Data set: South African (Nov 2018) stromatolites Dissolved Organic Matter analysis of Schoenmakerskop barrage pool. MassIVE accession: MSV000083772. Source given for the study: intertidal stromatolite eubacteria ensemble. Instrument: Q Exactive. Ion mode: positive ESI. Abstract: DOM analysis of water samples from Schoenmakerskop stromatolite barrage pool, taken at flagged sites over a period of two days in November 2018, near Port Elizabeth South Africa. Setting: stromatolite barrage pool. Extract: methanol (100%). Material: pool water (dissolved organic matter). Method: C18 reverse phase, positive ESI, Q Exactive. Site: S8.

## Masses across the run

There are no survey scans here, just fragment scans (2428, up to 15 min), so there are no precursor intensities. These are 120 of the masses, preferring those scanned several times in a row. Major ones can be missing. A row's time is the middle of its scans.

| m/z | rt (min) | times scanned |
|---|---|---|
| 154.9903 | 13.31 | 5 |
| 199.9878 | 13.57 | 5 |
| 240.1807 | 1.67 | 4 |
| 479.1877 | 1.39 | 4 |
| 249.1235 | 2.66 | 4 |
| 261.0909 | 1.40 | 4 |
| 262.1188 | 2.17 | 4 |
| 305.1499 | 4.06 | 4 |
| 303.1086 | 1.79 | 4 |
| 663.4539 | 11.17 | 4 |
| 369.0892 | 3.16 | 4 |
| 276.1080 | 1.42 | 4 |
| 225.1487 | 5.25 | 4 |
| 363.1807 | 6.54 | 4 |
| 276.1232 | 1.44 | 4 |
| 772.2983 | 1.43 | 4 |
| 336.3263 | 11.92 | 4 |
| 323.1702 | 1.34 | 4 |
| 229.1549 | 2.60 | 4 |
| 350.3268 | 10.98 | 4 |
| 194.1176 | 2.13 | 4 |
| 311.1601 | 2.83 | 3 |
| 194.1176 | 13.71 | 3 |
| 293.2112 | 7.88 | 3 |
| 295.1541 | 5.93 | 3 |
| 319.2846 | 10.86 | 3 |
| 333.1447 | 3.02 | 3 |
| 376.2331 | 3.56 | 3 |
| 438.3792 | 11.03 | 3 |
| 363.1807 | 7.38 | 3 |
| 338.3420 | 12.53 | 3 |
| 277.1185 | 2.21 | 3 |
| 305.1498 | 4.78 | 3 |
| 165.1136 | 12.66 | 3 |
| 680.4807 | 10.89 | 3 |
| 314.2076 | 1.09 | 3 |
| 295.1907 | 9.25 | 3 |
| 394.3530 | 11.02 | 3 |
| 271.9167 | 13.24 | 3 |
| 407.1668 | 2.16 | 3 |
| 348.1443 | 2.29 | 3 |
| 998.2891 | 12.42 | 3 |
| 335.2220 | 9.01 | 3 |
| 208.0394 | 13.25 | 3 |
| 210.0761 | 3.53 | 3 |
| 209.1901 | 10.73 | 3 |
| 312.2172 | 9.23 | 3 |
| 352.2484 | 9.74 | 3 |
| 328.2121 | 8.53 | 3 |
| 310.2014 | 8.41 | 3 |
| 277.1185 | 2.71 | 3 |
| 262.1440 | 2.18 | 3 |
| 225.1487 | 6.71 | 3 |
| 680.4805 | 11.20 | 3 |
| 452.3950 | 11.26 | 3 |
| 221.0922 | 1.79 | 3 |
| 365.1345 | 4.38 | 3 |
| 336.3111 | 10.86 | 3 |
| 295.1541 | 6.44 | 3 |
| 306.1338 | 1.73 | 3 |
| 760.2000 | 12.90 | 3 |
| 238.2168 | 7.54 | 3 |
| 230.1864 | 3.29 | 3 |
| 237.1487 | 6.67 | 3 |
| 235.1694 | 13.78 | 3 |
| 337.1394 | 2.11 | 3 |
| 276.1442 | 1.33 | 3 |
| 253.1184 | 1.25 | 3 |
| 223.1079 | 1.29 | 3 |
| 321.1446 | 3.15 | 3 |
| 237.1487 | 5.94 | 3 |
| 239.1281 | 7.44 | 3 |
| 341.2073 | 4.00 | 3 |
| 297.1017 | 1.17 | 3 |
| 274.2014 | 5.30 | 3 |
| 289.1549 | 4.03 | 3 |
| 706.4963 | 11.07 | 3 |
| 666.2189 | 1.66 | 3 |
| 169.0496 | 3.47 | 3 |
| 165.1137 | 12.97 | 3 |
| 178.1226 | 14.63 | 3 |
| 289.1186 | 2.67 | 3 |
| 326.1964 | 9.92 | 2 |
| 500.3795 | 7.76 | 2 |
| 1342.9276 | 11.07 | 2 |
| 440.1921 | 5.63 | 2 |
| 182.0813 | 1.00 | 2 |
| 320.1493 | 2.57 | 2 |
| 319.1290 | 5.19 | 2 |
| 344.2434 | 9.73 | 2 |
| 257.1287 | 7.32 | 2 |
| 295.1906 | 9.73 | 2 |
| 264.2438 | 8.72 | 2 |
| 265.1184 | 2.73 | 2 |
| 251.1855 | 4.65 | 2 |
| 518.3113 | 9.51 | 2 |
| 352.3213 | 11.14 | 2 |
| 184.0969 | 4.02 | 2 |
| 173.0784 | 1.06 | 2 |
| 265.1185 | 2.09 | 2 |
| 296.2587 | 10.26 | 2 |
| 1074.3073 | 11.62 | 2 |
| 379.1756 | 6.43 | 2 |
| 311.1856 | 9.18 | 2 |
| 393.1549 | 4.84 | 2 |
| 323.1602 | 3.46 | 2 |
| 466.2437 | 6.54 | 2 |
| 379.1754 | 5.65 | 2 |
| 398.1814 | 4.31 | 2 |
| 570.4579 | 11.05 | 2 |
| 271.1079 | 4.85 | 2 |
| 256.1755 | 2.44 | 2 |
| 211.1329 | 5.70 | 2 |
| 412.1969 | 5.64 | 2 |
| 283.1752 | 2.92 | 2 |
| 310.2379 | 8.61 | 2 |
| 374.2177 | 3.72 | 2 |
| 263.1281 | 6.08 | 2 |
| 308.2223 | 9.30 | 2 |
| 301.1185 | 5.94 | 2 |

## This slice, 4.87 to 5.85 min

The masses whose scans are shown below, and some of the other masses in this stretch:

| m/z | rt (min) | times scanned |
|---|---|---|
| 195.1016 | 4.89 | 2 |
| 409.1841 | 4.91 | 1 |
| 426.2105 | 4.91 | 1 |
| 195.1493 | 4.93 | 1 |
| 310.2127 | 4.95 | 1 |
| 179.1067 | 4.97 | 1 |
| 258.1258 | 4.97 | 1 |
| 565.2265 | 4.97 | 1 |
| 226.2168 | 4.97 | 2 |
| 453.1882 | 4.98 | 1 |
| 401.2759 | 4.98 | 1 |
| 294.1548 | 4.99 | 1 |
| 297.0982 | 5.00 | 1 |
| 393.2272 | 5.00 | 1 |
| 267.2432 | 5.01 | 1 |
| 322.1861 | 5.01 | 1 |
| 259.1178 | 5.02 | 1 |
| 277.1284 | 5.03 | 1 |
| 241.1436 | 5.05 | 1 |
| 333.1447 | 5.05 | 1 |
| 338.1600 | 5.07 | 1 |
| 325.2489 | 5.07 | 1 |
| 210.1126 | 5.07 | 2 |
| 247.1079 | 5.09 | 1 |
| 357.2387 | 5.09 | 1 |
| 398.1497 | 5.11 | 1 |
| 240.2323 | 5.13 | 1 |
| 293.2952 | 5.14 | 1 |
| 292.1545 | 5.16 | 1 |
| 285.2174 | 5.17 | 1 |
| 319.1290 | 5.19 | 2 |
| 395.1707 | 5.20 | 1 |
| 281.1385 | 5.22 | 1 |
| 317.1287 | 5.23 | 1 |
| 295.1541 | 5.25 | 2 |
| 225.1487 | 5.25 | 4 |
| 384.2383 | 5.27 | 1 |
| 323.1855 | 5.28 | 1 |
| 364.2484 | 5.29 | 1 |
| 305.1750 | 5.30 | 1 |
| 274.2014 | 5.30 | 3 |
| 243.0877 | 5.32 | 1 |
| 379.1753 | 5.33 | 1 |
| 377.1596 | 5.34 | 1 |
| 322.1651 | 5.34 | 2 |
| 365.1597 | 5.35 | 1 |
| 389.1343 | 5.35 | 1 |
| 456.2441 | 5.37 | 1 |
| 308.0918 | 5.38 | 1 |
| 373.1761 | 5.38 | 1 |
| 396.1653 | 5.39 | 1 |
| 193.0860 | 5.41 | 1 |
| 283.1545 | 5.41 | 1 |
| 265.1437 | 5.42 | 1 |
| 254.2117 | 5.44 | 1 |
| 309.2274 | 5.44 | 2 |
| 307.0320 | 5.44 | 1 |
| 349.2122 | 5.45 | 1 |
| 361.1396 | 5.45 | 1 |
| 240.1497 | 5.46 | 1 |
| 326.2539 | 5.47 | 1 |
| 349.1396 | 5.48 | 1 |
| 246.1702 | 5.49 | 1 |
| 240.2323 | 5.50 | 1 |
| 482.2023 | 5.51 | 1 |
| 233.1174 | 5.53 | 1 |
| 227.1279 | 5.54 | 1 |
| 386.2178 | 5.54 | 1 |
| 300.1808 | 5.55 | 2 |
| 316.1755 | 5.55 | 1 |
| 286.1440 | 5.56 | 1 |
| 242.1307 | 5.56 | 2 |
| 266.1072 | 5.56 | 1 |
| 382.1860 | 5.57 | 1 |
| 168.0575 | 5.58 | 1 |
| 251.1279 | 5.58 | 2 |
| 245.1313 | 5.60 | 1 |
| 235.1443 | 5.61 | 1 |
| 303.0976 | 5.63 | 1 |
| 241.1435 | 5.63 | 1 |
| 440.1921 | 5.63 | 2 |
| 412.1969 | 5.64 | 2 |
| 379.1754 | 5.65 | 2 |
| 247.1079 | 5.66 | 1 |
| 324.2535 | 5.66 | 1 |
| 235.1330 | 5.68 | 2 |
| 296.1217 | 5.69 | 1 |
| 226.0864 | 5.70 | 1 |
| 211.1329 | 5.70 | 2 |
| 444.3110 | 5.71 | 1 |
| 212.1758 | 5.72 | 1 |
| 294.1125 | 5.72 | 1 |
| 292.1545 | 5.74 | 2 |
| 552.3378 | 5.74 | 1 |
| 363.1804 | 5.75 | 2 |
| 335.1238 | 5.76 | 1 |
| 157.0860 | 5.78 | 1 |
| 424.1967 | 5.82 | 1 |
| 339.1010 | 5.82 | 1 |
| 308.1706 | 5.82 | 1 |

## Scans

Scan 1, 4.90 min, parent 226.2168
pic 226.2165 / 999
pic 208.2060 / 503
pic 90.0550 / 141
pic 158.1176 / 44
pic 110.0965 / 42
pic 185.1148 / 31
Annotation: Losses from the precursor: H2O to 208.2060. Fragment formulas: 208.2060 C14H26N+, 110.0965 C7H12N+. C14H28NO+; most likely C14H27NO as [M+H]+. No structure assigned. (p = 0.82)

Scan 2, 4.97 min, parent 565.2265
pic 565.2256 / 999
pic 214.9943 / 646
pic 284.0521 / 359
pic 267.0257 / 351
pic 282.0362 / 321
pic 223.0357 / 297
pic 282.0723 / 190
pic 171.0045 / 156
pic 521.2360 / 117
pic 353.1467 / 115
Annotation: Losses from the precursor: CO2 to 521.2360. Best ion formula, uncertain: C25H37N6O5S2+. (p = 0.61)

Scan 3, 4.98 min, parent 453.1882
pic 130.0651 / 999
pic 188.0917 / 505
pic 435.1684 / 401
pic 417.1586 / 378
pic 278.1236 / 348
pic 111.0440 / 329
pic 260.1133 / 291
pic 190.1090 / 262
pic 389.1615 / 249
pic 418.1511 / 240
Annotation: Losses from the precursor: H2O + NH3 to 418.1511. Fragments with one fitting formula: 130.0651 C9H8N+, 111.0440 C6H7O2+. Often a marker: 130.0651 (indole methylene); isomers are possible. No formula scored well. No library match.

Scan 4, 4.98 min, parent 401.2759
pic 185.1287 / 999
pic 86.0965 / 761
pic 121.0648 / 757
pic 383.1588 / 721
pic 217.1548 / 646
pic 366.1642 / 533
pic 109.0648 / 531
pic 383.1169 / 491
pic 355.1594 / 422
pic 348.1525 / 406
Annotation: Fragments with one fitting formula: 121.0648 C8H9O+, 109.0648 C7H9O+, 86.0965 C5H12N+. Often a marker: 86.0965 (leucine or isoleucine immonium); isomers are possible. Ranked ion formulas (unconfirmed): C19H37N4O5+ 0.18. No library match.

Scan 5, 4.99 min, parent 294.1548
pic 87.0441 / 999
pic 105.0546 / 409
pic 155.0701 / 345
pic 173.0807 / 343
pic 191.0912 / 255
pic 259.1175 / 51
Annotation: [M+NH4]+ of C12H20O7; best candidate, uncertain: 3R-[3R-(3R-Hydroxybutyryloxy)-butyryloxy)buteric acid, CC(O)CC(=O)OC(C)CC(=O)OC(C)CC(=O)O. (p = 0.70).
Structure candidates for C12H20O7 [M+NH4]+, most likely first:
3R-[3R-(3R-Hydroxybutyryloxy)-butyryloxy)buteric acid, CC(O)CC(=O)OC(C)CC(=O)OC(C)CC(=O)O 0.70
other 0.30

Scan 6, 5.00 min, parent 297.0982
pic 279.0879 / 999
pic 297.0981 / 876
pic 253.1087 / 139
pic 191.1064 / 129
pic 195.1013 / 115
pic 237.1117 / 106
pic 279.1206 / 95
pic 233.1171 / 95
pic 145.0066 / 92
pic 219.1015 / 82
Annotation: Losses from the precursor: H2O to 279.0879, CO2 to 253.1087. Assigned ions: 279.0879 C15H11N4O2+, 253.1087 C14H13N4O+. [M+H]+ of C15H12N4O3; best candidate, uncertain: 4-Carboxynevirapine, O=C1Nc2c(C(=O)O)ccnc2N(C2CC2)c2ncccc21. (p = 0.55).
Structure candidates for C15H12N4O3 [M+H]+, most likely first:
4-Carboxynevirapine, O=C1Nc2c(C(=O)O)ccnc2N(C2CC2)c2ncccc21 0.55
other 0.45

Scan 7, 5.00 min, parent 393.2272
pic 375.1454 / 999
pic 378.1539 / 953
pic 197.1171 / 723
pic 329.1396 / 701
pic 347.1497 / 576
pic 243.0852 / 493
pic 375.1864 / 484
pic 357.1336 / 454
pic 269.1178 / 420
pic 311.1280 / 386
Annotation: Composition C22H33O6+; not identified further. This scan alone may not settle the call.

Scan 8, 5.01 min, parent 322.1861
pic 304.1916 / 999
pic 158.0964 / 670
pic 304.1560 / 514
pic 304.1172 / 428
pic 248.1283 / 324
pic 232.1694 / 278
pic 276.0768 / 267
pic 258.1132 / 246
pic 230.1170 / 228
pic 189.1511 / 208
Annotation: No formula scored well. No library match.

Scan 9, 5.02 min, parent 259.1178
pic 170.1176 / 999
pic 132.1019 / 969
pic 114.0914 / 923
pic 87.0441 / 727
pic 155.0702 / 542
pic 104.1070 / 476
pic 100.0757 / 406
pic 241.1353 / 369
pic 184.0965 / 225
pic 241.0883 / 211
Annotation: Composition C12H19O6+; not identified further. This scan alone may not settle the call.

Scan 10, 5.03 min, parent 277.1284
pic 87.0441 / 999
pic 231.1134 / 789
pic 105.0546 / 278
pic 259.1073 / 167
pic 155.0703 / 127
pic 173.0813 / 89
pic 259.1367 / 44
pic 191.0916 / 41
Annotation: Appears at about the same time as scan 5, and the two masses fit one molecule, C12H20O7, as [M+NH4]+ there and [M+H]+ here. Peaks explained: 173.0813 C8H13O4+, 155.0703 C8H11O3+, 105.0546 C4H9O3+, 87.0441 C4H7O2+. [M+H]+ of C12H20O7; a weak lead is 3R-[3R-(3R-Hydroxybutyryloxy)-butyryloxy)buteric acid, CC(O)CC(=O)OC(C)CC(=O)OC(C)CC(=O)O or something close to it. (p = 0.51).
Structure candidates for C12H20O7 [M+H]+, most likely first:
3R-[3R-(3R-Hydroxybutyryloxy)-butyryloxy)buteric acid, CC(O)CC(=O)OC(C)CC(=O)OC(C)CC(=O)O 0.37
other 0.63

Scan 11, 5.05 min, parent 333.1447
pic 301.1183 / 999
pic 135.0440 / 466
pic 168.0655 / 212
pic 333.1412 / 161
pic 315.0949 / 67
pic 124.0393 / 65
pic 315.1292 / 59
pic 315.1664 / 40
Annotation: Losses from the precursor: CH4O to 301.1183. Fragments: 301.1183 C16H17N2O4+, 135.0440 C8H7O2+. Best ion formula, uncertain: C17H21N2O5+. (p = 0.79)

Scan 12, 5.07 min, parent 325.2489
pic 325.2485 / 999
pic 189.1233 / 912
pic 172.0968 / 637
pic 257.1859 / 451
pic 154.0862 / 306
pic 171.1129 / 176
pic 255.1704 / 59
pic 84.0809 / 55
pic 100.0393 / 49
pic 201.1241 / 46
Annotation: Losses from the precursor: C5H8 to 257.1859. C18H33N2O3+; most likely C18H32N2O3 as [M+H]+. No structure assigned. (p = 0.82)

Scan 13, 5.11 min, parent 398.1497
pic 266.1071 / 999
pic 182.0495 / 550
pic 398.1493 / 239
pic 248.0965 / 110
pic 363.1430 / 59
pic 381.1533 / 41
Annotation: Losses from the precursor: C5H8O4 to 266.1071. Fragment formulas: 266.1071 C11H16N5OS+, 248.0965 C11H14N5S+, 182.0495 C6H8N5S+. [M+H]+ of C16H23N5O5S; best candidate, uncertain: 2-Methylthioribosyl-trans-zeatin, CSc1nc(NCC=C(C)CO)c2ncn(C3OC(CO)C(O)C3O)c2n1. (p = 0.70).
Structure candidates for C16H23N5O5S [M+H]+, most likely first:
2-Methylthioribosyl-trans-zeatin, CSc1nc(NCC=C(C)CO)c2ncn(C3OC(CO)C(O)C3O)c2n1 0.70
other 0.30

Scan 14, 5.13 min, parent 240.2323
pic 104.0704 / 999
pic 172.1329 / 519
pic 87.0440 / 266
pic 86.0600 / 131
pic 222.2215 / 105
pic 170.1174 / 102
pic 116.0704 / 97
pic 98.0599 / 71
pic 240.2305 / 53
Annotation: Losses from the precursor: H2O to 222.2215. Best ion formula, uncertain: C15H30NO+. Much of the strong signal is not assigned to this ion.

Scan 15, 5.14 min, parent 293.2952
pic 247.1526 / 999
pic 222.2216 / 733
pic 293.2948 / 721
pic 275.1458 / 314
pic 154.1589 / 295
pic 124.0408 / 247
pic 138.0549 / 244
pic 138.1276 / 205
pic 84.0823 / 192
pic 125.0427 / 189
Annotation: Composition C19H37N2+; not identified further. This scan alone may not settle the call.

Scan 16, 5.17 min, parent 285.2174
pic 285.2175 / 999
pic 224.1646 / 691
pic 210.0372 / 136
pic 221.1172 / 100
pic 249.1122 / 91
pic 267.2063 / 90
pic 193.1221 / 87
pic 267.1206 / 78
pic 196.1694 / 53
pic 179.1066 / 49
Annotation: Losses from the precursor: H2O to 267.2063. Ranked ion formulas (unconfirmed): C15H29N2O3+ 0.83. The first would be C15H28N2O3 as [M+H]+. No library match.

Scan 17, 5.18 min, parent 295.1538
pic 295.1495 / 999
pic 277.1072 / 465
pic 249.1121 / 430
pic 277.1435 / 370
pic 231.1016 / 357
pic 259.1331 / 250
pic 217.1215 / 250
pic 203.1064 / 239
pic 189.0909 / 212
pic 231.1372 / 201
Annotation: Losses from the precursor: H2O to 277.1435, 2 H2O to 259.1331, C2H6O to 249.1121, CH2O2 + H2O to 231.1372. No formula scored well. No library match.

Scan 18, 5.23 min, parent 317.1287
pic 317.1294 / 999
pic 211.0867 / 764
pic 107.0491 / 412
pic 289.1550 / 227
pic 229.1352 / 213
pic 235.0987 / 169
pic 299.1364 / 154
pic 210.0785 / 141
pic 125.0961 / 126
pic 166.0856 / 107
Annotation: Fragments with one fitting formula: 125.0961 C8H13O+, 107.0491 C7H7O+. Ranked ion formulas (unconfirmed): C20H17N2O2+ 0.30. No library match.

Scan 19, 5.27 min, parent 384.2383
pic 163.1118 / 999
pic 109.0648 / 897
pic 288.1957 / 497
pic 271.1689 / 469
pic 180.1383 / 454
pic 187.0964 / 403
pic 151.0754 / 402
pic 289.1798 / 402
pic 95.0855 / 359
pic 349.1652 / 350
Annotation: Assigned ions: 288.1957 C18H26NO2+, 163.1118 C11H15O+, 109.0648 C7H9O+. Best ion formula, uncertain: C20H34NO6+. (p = 0.87)

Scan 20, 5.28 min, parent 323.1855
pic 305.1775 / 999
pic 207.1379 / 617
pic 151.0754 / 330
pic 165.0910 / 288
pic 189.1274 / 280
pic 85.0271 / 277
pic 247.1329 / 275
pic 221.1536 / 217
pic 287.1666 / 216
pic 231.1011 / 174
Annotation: Assigned product ions: 207.1379 C13H19O2+, 151.0754 C9H11O2+. C18H27O5+; most likely C18H26O5 as [M+H]+. No structure assigned. (p = 0.90)

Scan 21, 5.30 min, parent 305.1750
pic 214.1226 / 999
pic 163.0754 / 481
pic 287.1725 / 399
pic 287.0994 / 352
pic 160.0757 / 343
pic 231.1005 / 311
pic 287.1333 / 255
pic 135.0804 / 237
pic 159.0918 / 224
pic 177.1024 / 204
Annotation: Best ion formula, uncertain: C18H25O4+.

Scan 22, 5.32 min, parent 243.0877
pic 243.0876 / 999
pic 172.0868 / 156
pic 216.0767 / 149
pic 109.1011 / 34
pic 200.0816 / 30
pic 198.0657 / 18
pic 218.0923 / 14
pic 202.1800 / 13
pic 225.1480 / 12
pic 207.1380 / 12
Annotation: Losses from the precursor: HCN to 216.0767, HNCO to 200.0816, CH3NO to 198.0657. [M+H]+ of C12H10N4O2; best candidate, uncertain: lumichrome, Cc1cc2nc3[nH]c(=O)[nH]c(=O)c3nc2cc1C. (p = 0.59). Class: Pteridines and derivatives. This scan alone may not settle the call.
Structure candidates for C12H10N4O2 [M+H]+, most likely first:
lumichrome, Cc1cc2nc3[nH]c(=O)[nH]c(=O)c3nc2cc1C 0.59
8,9-dimethyl-1H-pyrimido[5,4-c]cinnoline-2,4-dione, Cc1cc2nnc3c(=O)[nH]c(=O)[nH]c3c2cc1C 0.11
1,8-dimethylbenzo[g]pteridine-2,4-dione, Cc1ccc2nc3c(=O)[nH]c(=O)n(C)c3nc2c1 0.05
other 0.25

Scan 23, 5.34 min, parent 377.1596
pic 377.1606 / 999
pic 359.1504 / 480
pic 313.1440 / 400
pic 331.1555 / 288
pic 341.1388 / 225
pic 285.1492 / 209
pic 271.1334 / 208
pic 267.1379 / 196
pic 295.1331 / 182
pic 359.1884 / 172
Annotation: Losses from the precursor: 2 H2O to 341.1388, CH2O2 + H2O to 313.1440. Fragment formulas: 341.1388 C20H21O5+, 313.1440 C19H21O4+, 295.1331 C19H19O3+, 285.1492 C18H21O3+, 271.1334 C17H19O3+, 267.1379 C18H19O2+. C20H25O7+; most likely C20H24O7 as [M+H]+. No structure assigned. (p = 0.75).
Structure candidates for C20H24O7 [M+H]+, most likely first:
Ailanthone, C=C1C(O)C2(O)OCC34C(CC5C(C)=CC(=O)C(O)C5(C)C23)OC(=O)CC14 0.19
Shinjudilactone, CC1=CC(=O)C(O)C2(C)C1CC1OC(=O)CC3C(C)C4(O)C(=O)OCC13C42 0.03
other 0.78

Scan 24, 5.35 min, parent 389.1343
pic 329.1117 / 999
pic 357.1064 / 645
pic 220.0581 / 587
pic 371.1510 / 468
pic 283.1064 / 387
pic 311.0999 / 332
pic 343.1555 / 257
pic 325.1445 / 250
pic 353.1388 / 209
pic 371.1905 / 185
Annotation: No formula scored well. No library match.

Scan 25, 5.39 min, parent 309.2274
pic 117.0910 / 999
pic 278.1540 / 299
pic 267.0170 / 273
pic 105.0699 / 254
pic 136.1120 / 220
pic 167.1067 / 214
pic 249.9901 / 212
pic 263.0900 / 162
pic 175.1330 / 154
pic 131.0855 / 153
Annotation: [M+H]+ of C15H32O6; a weak lead is PPG (5), CC(O)COC(C)COC(C)COC(C)COC(C)CO or something close to it. (p = 0.51).
Structure candidates for C15H32O6 [M+H]+, most likely first:
PPG (5), CC(O)COC(C)COC(C)COC(C)COC(C)CO 0.23
OCCCOCCCOCCCOCCCOCCCO 0.05
other 0.72

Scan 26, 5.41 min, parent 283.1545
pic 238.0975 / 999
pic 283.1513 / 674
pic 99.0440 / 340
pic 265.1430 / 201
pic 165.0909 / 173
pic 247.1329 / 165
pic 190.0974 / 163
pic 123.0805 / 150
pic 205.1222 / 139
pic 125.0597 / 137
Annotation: Losses from the precursor: H2O to 265.1430, 2 H2O to 247.1329, C2H7N to 238.0975. Fragments with one fitting formula: 125.0597 C7H9O2+, 123.0805 C8H11O+, 99.0440 C5H7O2+. No formula scored well. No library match.

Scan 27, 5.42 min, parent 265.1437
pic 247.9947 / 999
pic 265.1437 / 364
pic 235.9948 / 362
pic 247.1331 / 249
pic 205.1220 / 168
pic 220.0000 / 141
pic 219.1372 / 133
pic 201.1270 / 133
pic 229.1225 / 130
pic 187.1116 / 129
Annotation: Losses from the precursor: H2O to 247.1331, CH2O2 to 219.1372, C2H4O2 to 205.1220, CH2O2 + H2O to 201.1270. Composition C15H21O4+; not identified further. (p = 1.00)

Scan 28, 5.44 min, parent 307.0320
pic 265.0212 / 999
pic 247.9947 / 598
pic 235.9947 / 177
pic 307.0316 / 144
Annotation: Losses from the precursor: C2H2O to 265.0212. Assigned ions: 265.0212 C10H9N4OS2+, 247.9947 C10H6N3OS2+, 235.9947 C9H6N3OS2+. Best ion formula, uncertain: C12H11N4O2S2+. (p = 0.54)

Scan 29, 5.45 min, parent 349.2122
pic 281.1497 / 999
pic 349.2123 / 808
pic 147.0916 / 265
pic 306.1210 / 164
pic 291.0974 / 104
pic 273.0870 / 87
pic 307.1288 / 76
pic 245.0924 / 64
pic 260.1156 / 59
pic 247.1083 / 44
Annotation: Losses from the precursor: C5H8 to 281.1497. Composition C19H29N2O4+; not identified further. This scan alone may not settle the call. (p = 0.97)

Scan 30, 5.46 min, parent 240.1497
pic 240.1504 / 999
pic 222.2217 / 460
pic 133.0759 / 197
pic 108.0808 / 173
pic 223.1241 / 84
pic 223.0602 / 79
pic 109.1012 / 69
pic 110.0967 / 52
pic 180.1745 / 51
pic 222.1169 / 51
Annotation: Losses from the precursor: NH3 to 223.1241. Assigned ions: 133.0759 C8H9N2+, 108.0808 C7H10N+. Composition C15H18N3+; not identified further.

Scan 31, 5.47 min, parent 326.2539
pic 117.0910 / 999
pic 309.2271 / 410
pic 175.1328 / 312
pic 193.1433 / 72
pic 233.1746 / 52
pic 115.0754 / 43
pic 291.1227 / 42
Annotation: Comes out with scan 25, and together they fit one molecule, C15H32O6, as [M+H]+ there and [M+NH4]+ here. Losses from the precursor: NH3 to 309.2271. [M+NH4]+ of C15H32O6; a weak lead is PPG (5), CC(O)COC(C)COC(C)COC(C)COC(C)CO or something close to it. (p = 0.56). Class: Organooxygen compounds.
Structure candidates for C15H32O6 [M+NH4]+, most likely first:
PPG (5), CC(O)COC(C)COC(C)COC(C)COC(C)CO 0.33
OCCCOCCCOCCCOCCCOCCCO 0.22
CC(O)COCC(C)OCC(C)OCC(C)OCC(C)O (in silico) 0.06
CC(O)COC(C)COCC(C)OCC(C)OCC(C)O 0.04
CC(O)COCC(C)OC(C)COCC(C)OC(C)CO 0.03
other 0.32

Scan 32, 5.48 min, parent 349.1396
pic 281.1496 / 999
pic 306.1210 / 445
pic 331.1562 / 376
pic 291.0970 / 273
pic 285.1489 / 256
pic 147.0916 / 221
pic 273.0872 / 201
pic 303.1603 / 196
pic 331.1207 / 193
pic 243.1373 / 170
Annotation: Best ion formula, uncertain: C17H21N2O6+. This scan alone may not settle the call. (p = 0.77)

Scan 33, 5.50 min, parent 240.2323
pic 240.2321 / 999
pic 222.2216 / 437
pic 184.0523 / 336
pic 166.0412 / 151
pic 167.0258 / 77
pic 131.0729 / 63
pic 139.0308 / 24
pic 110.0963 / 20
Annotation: Losses from the precursor: H2O to 222.2216. Composition C15H30NO+; not identified further. This scan alone may not settle the call.

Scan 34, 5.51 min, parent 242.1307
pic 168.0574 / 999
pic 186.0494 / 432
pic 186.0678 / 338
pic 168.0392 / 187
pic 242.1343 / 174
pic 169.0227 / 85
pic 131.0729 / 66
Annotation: Losses from the precursor: C4H8 to 186.0678. Assigned ions: 186.0678 C9H13ClNO+, 168.0574 C9H11ClN+. [M+H]+ of C13H20ClNO; best candidate, uncertain: threo-Dihydrobupropion, CC(NC(C)(C)C)C(O)c1cccc(Cl)c1. (p = 0.69).
Structure candidates for C13H20ClNO [M+H]+, most likely first:
threo-Dihydrobupropion, CC(NC(C)(C)C)C(O)c1cccc(Cl)c1 0.69
other 0.31

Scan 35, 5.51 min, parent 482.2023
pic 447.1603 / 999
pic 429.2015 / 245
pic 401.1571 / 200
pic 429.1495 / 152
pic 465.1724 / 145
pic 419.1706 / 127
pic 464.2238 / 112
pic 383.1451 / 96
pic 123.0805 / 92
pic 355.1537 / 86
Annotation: Composition C23H32NO10+; not identified further. This scan alone may not settle the call.

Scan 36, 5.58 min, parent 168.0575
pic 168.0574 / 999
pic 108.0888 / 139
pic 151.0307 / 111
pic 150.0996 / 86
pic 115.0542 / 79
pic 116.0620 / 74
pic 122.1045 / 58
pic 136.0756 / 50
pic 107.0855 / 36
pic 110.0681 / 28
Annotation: Losses from the precursor: NH3 to 151.0307. Composition C9H11ClN+; not identified further. May be an in-source fragment.

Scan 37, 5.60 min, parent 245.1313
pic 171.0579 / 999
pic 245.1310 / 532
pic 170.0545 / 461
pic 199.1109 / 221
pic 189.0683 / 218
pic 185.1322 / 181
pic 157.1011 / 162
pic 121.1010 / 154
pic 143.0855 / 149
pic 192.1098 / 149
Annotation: Losses from the precursor: C4H8 to 189.0683. Fragments with one fitting formula: 157.1011 C12H13+, 143.0855 C11H11+. No formula scored well. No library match.

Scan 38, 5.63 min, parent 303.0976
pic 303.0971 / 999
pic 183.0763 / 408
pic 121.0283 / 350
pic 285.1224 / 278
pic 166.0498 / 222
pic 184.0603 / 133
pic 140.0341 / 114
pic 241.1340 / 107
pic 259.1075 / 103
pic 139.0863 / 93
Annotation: Losses from the precursor: CO2 to 259.1075. C15H15N2O5+; most likely C15H14N2O5 as [M+H]+. No structure assigned. (p = 0.77)

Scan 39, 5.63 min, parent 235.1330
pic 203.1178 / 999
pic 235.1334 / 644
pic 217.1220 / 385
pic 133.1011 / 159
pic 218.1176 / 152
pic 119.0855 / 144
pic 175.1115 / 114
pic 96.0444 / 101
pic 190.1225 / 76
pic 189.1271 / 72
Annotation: Losses from the precursor: H2O to 217.1220, C2H4O2 to 175.1115. Composition C14H19O3+; not identified further. This scan alone may not settle the call.

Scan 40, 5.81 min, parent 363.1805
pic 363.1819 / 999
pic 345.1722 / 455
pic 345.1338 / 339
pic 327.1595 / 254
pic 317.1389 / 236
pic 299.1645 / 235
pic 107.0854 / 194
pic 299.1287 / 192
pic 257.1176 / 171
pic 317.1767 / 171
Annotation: Losses from the precursor: 2 H2O to 327.1595, C2H6O to 317.1389, CH2O2 + H2O to 299.1645. C20H27O6+; most likely C20H26O6 as [M+H]+. No structure assigned. (p = 0.84)

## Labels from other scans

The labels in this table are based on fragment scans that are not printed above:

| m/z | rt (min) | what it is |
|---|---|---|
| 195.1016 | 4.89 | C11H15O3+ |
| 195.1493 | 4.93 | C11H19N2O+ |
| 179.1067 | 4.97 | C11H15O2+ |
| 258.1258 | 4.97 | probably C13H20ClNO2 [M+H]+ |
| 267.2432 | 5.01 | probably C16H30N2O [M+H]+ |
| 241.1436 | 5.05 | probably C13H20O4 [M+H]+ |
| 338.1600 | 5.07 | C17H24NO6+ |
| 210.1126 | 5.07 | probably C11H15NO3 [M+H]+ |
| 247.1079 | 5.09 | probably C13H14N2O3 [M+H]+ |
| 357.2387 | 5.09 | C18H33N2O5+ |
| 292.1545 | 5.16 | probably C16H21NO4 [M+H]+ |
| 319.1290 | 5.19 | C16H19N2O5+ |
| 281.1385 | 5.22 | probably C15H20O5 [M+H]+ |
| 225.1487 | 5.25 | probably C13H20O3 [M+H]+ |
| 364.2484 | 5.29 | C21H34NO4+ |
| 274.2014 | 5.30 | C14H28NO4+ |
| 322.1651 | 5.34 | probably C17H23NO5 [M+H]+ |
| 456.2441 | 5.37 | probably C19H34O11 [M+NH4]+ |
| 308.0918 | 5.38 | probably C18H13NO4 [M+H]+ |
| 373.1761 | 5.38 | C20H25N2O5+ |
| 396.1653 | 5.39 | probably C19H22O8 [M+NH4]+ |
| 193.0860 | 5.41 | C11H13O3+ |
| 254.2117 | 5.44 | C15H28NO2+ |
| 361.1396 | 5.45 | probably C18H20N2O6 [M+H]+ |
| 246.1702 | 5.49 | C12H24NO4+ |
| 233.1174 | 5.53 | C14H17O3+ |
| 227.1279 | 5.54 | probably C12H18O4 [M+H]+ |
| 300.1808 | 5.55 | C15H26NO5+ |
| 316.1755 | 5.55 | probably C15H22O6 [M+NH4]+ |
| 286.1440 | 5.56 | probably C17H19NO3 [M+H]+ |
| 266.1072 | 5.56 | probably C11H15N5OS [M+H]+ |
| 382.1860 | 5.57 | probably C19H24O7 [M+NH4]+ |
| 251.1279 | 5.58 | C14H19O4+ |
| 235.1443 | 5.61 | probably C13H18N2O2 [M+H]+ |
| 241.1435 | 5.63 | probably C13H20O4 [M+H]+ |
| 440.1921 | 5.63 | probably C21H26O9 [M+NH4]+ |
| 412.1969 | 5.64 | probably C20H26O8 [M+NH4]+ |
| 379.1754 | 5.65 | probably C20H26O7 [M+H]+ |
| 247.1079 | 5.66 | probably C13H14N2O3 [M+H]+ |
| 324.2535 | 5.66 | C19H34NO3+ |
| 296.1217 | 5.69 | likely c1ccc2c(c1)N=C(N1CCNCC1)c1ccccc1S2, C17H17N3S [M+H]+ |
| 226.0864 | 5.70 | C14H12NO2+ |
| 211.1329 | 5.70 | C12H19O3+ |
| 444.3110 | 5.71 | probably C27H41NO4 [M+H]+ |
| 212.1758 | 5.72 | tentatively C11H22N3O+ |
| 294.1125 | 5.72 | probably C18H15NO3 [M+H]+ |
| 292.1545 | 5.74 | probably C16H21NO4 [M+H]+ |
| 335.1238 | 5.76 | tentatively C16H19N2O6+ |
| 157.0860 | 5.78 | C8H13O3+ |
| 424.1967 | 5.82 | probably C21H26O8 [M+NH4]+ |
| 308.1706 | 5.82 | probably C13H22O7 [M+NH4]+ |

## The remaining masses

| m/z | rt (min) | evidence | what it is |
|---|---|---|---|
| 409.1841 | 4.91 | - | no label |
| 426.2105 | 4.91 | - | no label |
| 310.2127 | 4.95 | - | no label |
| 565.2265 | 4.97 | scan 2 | tentatively C25H37N6O5S2+ |
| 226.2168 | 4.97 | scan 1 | probably C14H27NO [M+H]+ |
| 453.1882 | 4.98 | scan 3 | no label |
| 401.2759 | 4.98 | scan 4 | no label |
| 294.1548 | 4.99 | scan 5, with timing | probably [M+NH4]+ of the molecule that gives 277.1284 (C12H20O7) |
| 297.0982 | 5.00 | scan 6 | tentatively 4-Carboxynevirapine, C15H12N4O3 [M+H]+ |
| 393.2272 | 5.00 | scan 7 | probably C22H33O6+ |
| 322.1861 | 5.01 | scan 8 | no label |
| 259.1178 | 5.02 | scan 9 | probably C12H19O6+ |
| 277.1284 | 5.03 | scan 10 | tentatively 3R-[3R-(3R-Hydroxybutyryloxy)-butyryloxy)buteric acid or an isomer, C12H20O7 [M+H]+ |
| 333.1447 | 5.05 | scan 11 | tentatively C17H21N2O5+ |
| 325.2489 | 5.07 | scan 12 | probably C18H32N2O3 [M+H]+ |
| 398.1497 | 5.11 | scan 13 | tentatively 2-Methylthioribosyl-trans-zeatin, C16H23N5O5S [M+H]+ |
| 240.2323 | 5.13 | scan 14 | tentatively C15H30NO+ (the spectrum may be mixed) |
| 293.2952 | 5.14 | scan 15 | probably C19H37N2+ |
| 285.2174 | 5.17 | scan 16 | no label |
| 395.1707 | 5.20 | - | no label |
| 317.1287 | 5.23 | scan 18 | no label |
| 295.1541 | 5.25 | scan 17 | no label |
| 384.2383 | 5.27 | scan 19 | tentatively C20H34NO6+ |
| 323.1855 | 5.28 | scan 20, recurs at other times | probably C18H26O5 [M+H]+ (perhaps background, or a peak's tail) |
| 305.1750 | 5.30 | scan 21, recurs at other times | tentatively C18H25O4+ (perhaps background, or a peak's tail) |
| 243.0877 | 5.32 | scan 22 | tentatively lumichrome, C12H10N4O2 [M+H]+ |
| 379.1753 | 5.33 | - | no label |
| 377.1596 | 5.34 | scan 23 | probably C20H24O7 [M+H]+ |
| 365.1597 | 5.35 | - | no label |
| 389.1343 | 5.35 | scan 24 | no label |
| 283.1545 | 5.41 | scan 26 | no label |
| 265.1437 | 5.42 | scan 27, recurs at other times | C15H21O4+ (perhaps background, or a peak's tail) |
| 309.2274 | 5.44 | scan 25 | tentatively PPG (5) or an isomer, C15H32O6 [M+H]+, usually a lab contaminant |
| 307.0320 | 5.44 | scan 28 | tentatively C12H11N4O2S2+ |
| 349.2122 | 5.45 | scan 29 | probably C19H29N2O4+ |
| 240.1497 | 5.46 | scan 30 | probably C15H18N3+ |
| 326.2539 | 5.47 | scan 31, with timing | probably [M+NH4]+ of the molecule that gives 309.2274 (tentatively PPG (5) or an isomer), usually a lab contaminant |
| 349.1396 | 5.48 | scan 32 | tentatively C17H21N2O6+ |
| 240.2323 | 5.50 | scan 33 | probably C15H30NO+ |
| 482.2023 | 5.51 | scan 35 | probably C23H32NO10+ |
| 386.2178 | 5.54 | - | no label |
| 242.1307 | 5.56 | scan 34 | tentatively threo-Dihydrobupropion, C13H20ClNO [M+H]+ |
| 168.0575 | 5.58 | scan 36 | probably C9H11ClN+ |
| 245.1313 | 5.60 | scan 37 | no label |
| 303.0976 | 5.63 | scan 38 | probably C15H14N2O5 [M+H]+ |
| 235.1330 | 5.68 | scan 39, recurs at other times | probably C14H19O3+ (perhaps background, or a peak's tail) |
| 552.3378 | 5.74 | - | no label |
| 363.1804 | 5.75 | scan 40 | probably C20H26O6 [M+H]+ |
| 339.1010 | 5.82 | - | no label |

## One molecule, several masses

- At 5.03 min, 2 masses probably come from one molecule, tentatively 3R-[3R-(3R-Hydroxybutyryloxy)-butyryloxy)buteric acid or an isomer (C12H20O7): 277.1284 [M+H]+ and 294.1548 [M+NH4]+.
- At 5.44 min, 2 masses probably come from one molecule, tentatively PPG (5) or an isomer (C15H32O6), usually a lab contaminant: 309.2274 [M+H]+ and 326.2539 [M+NH4]+.